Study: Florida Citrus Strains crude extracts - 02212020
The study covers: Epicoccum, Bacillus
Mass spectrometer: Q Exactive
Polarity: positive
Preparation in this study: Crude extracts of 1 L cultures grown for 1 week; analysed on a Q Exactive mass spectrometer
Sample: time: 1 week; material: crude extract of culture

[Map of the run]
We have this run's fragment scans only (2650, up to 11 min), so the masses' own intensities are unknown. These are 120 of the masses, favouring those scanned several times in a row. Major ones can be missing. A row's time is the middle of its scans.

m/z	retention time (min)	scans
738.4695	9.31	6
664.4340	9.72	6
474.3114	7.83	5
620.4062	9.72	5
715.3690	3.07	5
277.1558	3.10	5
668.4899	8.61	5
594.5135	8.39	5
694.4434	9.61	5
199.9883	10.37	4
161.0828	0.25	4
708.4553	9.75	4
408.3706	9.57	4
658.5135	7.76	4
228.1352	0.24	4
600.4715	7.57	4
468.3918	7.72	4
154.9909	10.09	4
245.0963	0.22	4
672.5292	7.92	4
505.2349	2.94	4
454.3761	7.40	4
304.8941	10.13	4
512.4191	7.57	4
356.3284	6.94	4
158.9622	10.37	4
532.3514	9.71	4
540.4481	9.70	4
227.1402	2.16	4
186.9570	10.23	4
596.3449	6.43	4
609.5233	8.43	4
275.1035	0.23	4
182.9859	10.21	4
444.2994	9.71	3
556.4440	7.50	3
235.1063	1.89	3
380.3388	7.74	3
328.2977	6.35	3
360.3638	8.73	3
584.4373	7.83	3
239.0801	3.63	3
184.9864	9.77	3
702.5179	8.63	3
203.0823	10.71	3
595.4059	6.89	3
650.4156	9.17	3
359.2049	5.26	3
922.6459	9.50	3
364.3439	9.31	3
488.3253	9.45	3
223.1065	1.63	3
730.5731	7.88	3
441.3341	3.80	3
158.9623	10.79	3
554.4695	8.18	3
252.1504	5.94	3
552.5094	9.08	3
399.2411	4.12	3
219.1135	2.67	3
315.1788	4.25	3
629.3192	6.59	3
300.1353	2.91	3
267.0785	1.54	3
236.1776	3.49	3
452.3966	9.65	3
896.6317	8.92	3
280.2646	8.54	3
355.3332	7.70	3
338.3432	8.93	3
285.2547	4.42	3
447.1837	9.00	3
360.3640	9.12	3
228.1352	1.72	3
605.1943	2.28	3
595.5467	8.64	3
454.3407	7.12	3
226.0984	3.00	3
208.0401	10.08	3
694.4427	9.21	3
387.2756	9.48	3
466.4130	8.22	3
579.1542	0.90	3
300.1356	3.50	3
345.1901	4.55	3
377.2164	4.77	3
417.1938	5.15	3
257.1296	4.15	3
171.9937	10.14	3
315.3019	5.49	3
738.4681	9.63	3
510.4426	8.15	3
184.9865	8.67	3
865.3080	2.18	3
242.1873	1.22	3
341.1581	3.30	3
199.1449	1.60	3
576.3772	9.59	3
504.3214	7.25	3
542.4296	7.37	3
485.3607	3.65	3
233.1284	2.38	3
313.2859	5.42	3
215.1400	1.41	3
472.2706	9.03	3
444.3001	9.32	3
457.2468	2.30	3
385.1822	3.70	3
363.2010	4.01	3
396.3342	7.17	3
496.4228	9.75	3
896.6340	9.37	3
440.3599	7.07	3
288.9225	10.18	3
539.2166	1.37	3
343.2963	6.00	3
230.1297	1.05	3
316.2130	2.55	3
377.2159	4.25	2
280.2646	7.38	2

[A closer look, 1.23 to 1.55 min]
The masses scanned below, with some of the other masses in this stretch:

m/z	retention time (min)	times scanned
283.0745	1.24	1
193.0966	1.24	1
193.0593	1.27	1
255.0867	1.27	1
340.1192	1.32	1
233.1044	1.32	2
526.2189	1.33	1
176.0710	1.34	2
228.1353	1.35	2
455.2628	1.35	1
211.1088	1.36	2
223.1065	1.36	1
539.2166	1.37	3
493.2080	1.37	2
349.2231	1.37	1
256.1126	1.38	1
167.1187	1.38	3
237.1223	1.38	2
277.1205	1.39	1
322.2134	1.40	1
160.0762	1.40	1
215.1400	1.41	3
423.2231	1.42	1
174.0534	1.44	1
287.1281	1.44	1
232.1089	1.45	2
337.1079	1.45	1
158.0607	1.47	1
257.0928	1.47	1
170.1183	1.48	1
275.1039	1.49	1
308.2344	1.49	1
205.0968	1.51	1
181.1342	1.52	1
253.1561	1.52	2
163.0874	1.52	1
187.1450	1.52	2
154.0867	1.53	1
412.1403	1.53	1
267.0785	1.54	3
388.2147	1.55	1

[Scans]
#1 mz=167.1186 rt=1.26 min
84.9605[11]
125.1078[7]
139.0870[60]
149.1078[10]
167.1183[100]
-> Composition C9H15N2O+; not identified further. Possibly formed in the source. (p = 0.99).
Peak assignments:
- 125.1078: C7H13N2+ loss of C2H2O
- 139.0870: C7H11N2O+ loss of C2H4
- 149.1078: C9H13N2+ loss of H2O
- 167.1183: C9H15N2O+ precursor

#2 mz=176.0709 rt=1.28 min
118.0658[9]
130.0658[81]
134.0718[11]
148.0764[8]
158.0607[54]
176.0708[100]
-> Ion C10H10NO2+, likely [M+H]+ of C10H9NO2; structure open. (p = 0.95).
Peak assignments:
- 118.0658: C8H8N+ loss of C2H2O2
- 130.0658: C9H8N+ loss of CH2O2
- 148.0764: C9H10NO+ loss of CO
- 158.0607: C10H8NO+ loss of H2O
- 176.0708: C10H10NO2+ precursor

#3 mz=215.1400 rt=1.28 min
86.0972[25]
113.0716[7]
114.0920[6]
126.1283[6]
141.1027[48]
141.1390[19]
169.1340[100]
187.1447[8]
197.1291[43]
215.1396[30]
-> Ion C10H19N2O3+, likely [M+H]+ of C10H18N2O3; structure open. (p = 0.97).
Peak assignments:
- 86.0972: C5H12N+ loss of C5H7NO3
- 113.0716: C5H9N2O+ loss of C5H10O2
- 114.0920: C6H12NO+ loss of C4H7NO2
- 126.1283: C8H16N+ loss of C2H3NO3
- 141.1027: C7H13N2O+ loss of C3H6O2
- 141.1390: C8H17N2+ loss of C2H2O3
- 169.1340: C9H17N2O+ loss of CH2O2
- 187.1447: C9H19N2O2+ loss of CO
- 197.1291: C10H17N2O2+ loss of H2O
- 215.1396: C10H19N2O3+ precursor
Possible structures for C10H18N2O3 [M+H]+ (probability):
- CC(C)CC1NC(=O)C(C(C)O)NC1=O 0.23
- 3-butan-2-yl-6-(1-hydroxyethyl)piperazine-2,5-dione, CCC(C)C1NC(=O)C(C(C)O)NC1=O (in silico) 0.10
- CC(C)CC1NC(C(C)C(=O)O)NC1=O 0.03
- none of these 0.64

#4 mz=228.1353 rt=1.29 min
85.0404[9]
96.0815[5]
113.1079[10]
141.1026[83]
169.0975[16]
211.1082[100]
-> Composition C10H18N3O3+; not identified further. (p = 1.00).
Peak assignments:
- 85.0404: C3H5N2O+ loss of C7H13NO2
- 96.0815: C6H10N+ loss of C4H8N2O3
- 113.1079: C6H13N2+ loss of C4H5NO3
- 141.1026: C7H13N2O+ loss of C3H5NO2
- 169.0975: C8H13N2O2+ loss of C2H5NO
- 211.1082: C10H15N2O3+ loss of NH3

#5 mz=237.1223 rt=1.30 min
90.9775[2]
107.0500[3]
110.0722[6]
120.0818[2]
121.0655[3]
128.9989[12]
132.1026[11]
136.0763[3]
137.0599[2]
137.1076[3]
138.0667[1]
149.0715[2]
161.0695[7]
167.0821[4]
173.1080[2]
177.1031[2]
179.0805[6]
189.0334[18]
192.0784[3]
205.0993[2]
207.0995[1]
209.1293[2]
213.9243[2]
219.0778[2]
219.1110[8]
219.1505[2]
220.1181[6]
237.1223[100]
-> Comes out with scan 3, and together they fit one molecule, C10H18N2O3, as [M+H]+ there and [M+Na]+ here. The ion is then C10H18N2NaO3+.

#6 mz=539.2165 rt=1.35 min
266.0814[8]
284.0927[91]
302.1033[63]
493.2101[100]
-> Tentative formulas, best first: C27H31N4O8+ 0.11. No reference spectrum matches.

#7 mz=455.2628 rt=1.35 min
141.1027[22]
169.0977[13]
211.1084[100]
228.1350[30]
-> Ion formula probably C20H35N6O6+. (p = 0.86). Likely class: Carboxylic acids and derivatives.
Peak assignments:
- 141.1027: C7H13N2O+
- 169.0977: C8H13N2O2+
- 211.1084: C10H15N2O3+
- 228.1350: C10H18N3O3+
Possible structures for C10H17N3O3 [2M+H]+ (probability):
- CC(C)CC1NC(=O)C(CC(N)=O)NC1=O 0.11
- none of these 0.89

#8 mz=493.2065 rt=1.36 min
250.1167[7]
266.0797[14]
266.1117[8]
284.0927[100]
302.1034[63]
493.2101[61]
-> No confident formula. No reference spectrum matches.

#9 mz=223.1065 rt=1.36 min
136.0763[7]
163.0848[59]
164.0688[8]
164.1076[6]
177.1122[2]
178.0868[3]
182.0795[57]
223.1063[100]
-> Ion formula probably C9H16N2NaO3+. (p = 0.51).
Peak assignments:
- 136.0763: C8H10NO+
- 163.0848: C7H12N2NaO+ loss of C2H4O2
- 164.0688: C7H11NNaO2+ loss of C2H5NO
- 182.0795: C7H13NNaO3+ loss of C2H3N
- 223.1063: C9H16N2NaO3+ precursor

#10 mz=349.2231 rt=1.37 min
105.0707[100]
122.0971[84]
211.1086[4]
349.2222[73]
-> Small ions: 122.0971 C8H12N+, 105.0707 C8H9+. No confident formula. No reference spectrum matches.

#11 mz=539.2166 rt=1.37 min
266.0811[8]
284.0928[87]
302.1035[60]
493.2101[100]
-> Tentative formulas, best first: C27H31N4O8+ 0.15. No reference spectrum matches.

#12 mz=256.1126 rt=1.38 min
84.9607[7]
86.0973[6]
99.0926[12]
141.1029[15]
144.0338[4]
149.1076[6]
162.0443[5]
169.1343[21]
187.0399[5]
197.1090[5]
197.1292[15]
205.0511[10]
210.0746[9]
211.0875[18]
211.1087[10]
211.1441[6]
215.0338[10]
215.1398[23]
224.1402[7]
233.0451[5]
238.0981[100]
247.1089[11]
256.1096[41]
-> Small ions: 169.1343 C9H17N2O+, 149.1076 C9H13N2+, 141.1029 C7H13N2O+, 99.0926 C5H11N2+, 86.0973 C5H12N+. No confident formula. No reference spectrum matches.

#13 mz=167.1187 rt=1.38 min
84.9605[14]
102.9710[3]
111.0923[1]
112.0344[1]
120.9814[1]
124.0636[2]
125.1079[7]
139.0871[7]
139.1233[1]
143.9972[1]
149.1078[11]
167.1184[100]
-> Ion C9H15N2O+, likely [M+H]+ of C9H14N2O; structure open. (p = 0.72).
Peak assignments:
- 111.0923: C6H11N2+ loss of C3H4O
- 124.0636: C6H8N2O+•
- 125.1079: C7H13N2+ loss of C2H2O
- 139.0871: C7H11N2O+ loss of C2H4
- 139.1233: C8H15N2+ loss of CO
- 149.1078: C9H13N2+ loss of H2O
- 167.1184: C9H15N2O+ precursor

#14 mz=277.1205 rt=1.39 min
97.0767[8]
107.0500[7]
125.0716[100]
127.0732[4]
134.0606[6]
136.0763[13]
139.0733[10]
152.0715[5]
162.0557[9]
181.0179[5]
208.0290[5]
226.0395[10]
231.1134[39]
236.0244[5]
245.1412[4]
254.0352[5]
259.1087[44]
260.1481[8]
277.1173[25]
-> Tentative formulas, best first: C14H17N2O4+ 0.71. Top candidate: [M+H]+ of C14H16N2O4. If C14H17N2O4+: fragments: 259.1087 C14H15N2O3+, 231.1134 C13H15N2O2+, 162.0557 C9H8NO2+, 152.0715 C8H10NO2+, 136.0763 C8H10NO+, 134.0606 C8H8NO+, 125.0716 C6H9N2O+, 107.0500 C7H7O+, 97.0767 C5H9N2+. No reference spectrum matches.

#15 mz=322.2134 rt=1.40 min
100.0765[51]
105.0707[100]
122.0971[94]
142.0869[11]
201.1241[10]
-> Best formula C17H27N3O3 as [M+H]+; not identified further.
Peak assignments:
- 100.0765: C5H10NO+
- 105.0707: C8H9+
- 122.0971: C8H12N+
- 142.0869: C7H12NO2+ loss of C10H16N2O
- 201.1241: C9H17N2O3+ loss of C8H11N

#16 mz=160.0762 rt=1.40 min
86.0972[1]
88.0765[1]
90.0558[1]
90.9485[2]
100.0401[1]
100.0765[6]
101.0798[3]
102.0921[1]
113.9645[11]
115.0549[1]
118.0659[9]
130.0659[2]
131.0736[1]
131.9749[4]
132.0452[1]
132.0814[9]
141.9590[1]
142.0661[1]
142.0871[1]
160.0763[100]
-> Composition C10H10NO+; not identified further.

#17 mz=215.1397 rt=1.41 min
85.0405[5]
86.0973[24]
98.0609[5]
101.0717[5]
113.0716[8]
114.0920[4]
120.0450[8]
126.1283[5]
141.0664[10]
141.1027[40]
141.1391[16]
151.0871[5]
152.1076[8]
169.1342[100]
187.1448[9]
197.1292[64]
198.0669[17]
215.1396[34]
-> Composition C10H19N2O3+; not identified further. (p = 1.00).
Peak assignments:
- 85.0405: C3H5N2O+ loss of C7H14O2
- 86.0973: C5H12N+ loss of C5H7NO3
- 98.0609: C5H8NO+ loss of C5H11NO2
- 101.0717: C4H9N2O+ loss of C6H10O2
- 113.0716: C5H9N2O+ loss of C5H10O2
- 114.0920: C6H12NO+ loss of C4H7NO2
- 120.0450: C7H6NO+
- 126.1283: C8H16N+ loss of C2H3NO3
- 141.0664: C6H9N2O2+ loss of C4H10O
- 141.1027: C7H13N2O+ loss of C3H6O2
- 141.1391: C8H17N2+ loss of C2H2O3
- 151.0871: C8H11N2O+
- 152.1076: C9H14NO+ loss of CH5NO2
- 169.1342: C9H17N2O+ loss of CH2O2
- 187.1448: C9H19N2O2+ loss of CO
- 197.1292: C10H17N2O2+ loss of H2O
- 215.1396: C10H19N2O3+ precursor

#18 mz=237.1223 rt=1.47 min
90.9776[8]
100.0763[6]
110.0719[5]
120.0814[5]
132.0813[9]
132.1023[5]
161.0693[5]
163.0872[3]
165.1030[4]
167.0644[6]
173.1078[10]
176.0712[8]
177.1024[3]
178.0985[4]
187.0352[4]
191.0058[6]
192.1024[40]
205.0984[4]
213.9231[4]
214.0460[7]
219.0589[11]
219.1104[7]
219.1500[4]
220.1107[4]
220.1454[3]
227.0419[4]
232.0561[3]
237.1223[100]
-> Appears at about the same time as scan 3, and the two masses fit one molecule, C10H18N2O3, as [M+H]+ there and [M+Na]+ here. That would make the ion C10H18N2NaO3+.

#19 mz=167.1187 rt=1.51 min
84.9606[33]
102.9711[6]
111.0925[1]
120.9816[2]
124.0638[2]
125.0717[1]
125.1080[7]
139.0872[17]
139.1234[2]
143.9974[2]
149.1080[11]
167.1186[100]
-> Composition C9H15N2O+; not identified further. This scan alone may not settle the call.

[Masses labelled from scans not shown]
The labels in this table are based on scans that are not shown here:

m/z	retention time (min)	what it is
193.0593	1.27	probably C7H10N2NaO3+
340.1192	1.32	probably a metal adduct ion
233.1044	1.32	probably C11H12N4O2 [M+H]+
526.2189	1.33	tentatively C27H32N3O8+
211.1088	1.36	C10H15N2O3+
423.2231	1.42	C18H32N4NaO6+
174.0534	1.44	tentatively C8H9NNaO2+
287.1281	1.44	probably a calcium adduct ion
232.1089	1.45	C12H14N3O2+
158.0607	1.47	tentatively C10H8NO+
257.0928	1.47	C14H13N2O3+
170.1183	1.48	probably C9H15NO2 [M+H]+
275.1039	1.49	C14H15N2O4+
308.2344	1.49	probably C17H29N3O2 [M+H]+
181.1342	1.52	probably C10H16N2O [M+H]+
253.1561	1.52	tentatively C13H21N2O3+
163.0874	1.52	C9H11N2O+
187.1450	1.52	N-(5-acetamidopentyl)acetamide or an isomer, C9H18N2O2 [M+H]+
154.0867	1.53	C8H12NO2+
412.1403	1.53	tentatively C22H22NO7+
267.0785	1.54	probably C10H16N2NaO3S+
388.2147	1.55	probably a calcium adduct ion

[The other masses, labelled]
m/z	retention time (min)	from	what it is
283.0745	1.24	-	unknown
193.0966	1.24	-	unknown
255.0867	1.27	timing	probably [M+Na]+ of the molecule that gives 233.1044 (C11H12N4O2)
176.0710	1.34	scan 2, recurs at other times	probably C10H9NO2 [M+H]+ (perhaps background, or a peak's tail)
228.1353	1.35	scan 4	C10H18N3O3+
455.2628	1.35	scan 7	tentatively C20H35N6O6+
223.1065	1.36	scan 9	tentatively C9H16N2NaO3+
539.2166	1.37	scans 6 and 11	unknown
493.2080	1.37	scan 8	unknown
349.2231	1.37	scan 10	unknown
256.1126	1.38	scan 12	unknown
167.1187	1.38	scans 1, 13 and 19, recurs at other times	probably C9H14N2O [M+H]+ (perhaps background, or a peak's tail)
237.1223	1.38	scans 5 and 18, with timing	probably [M+Na]+ of the molecule that gives 215.1400 (C10H18N2O3)
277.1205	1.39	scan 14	unknown
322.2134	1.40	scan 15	probably C17H27N3O3 [M+H]+
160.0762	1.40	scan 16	probably C10H10NO+
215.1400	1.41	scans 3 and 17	probably C10H18N2O3 [M+H]+
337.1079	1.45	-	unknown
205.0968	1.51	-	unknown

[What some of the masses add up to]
- At 1.32 min, 2 masses probably come from one molecule, C11H12N4O2: 233.1044 [M+H]+ and 255.0867 [M+Na]+.
- At 1.41 min, 2 masses probably come from one molecule, C10H18N2O3: 215.1400 [M+H]+ and 237.1223 [M+Na]+.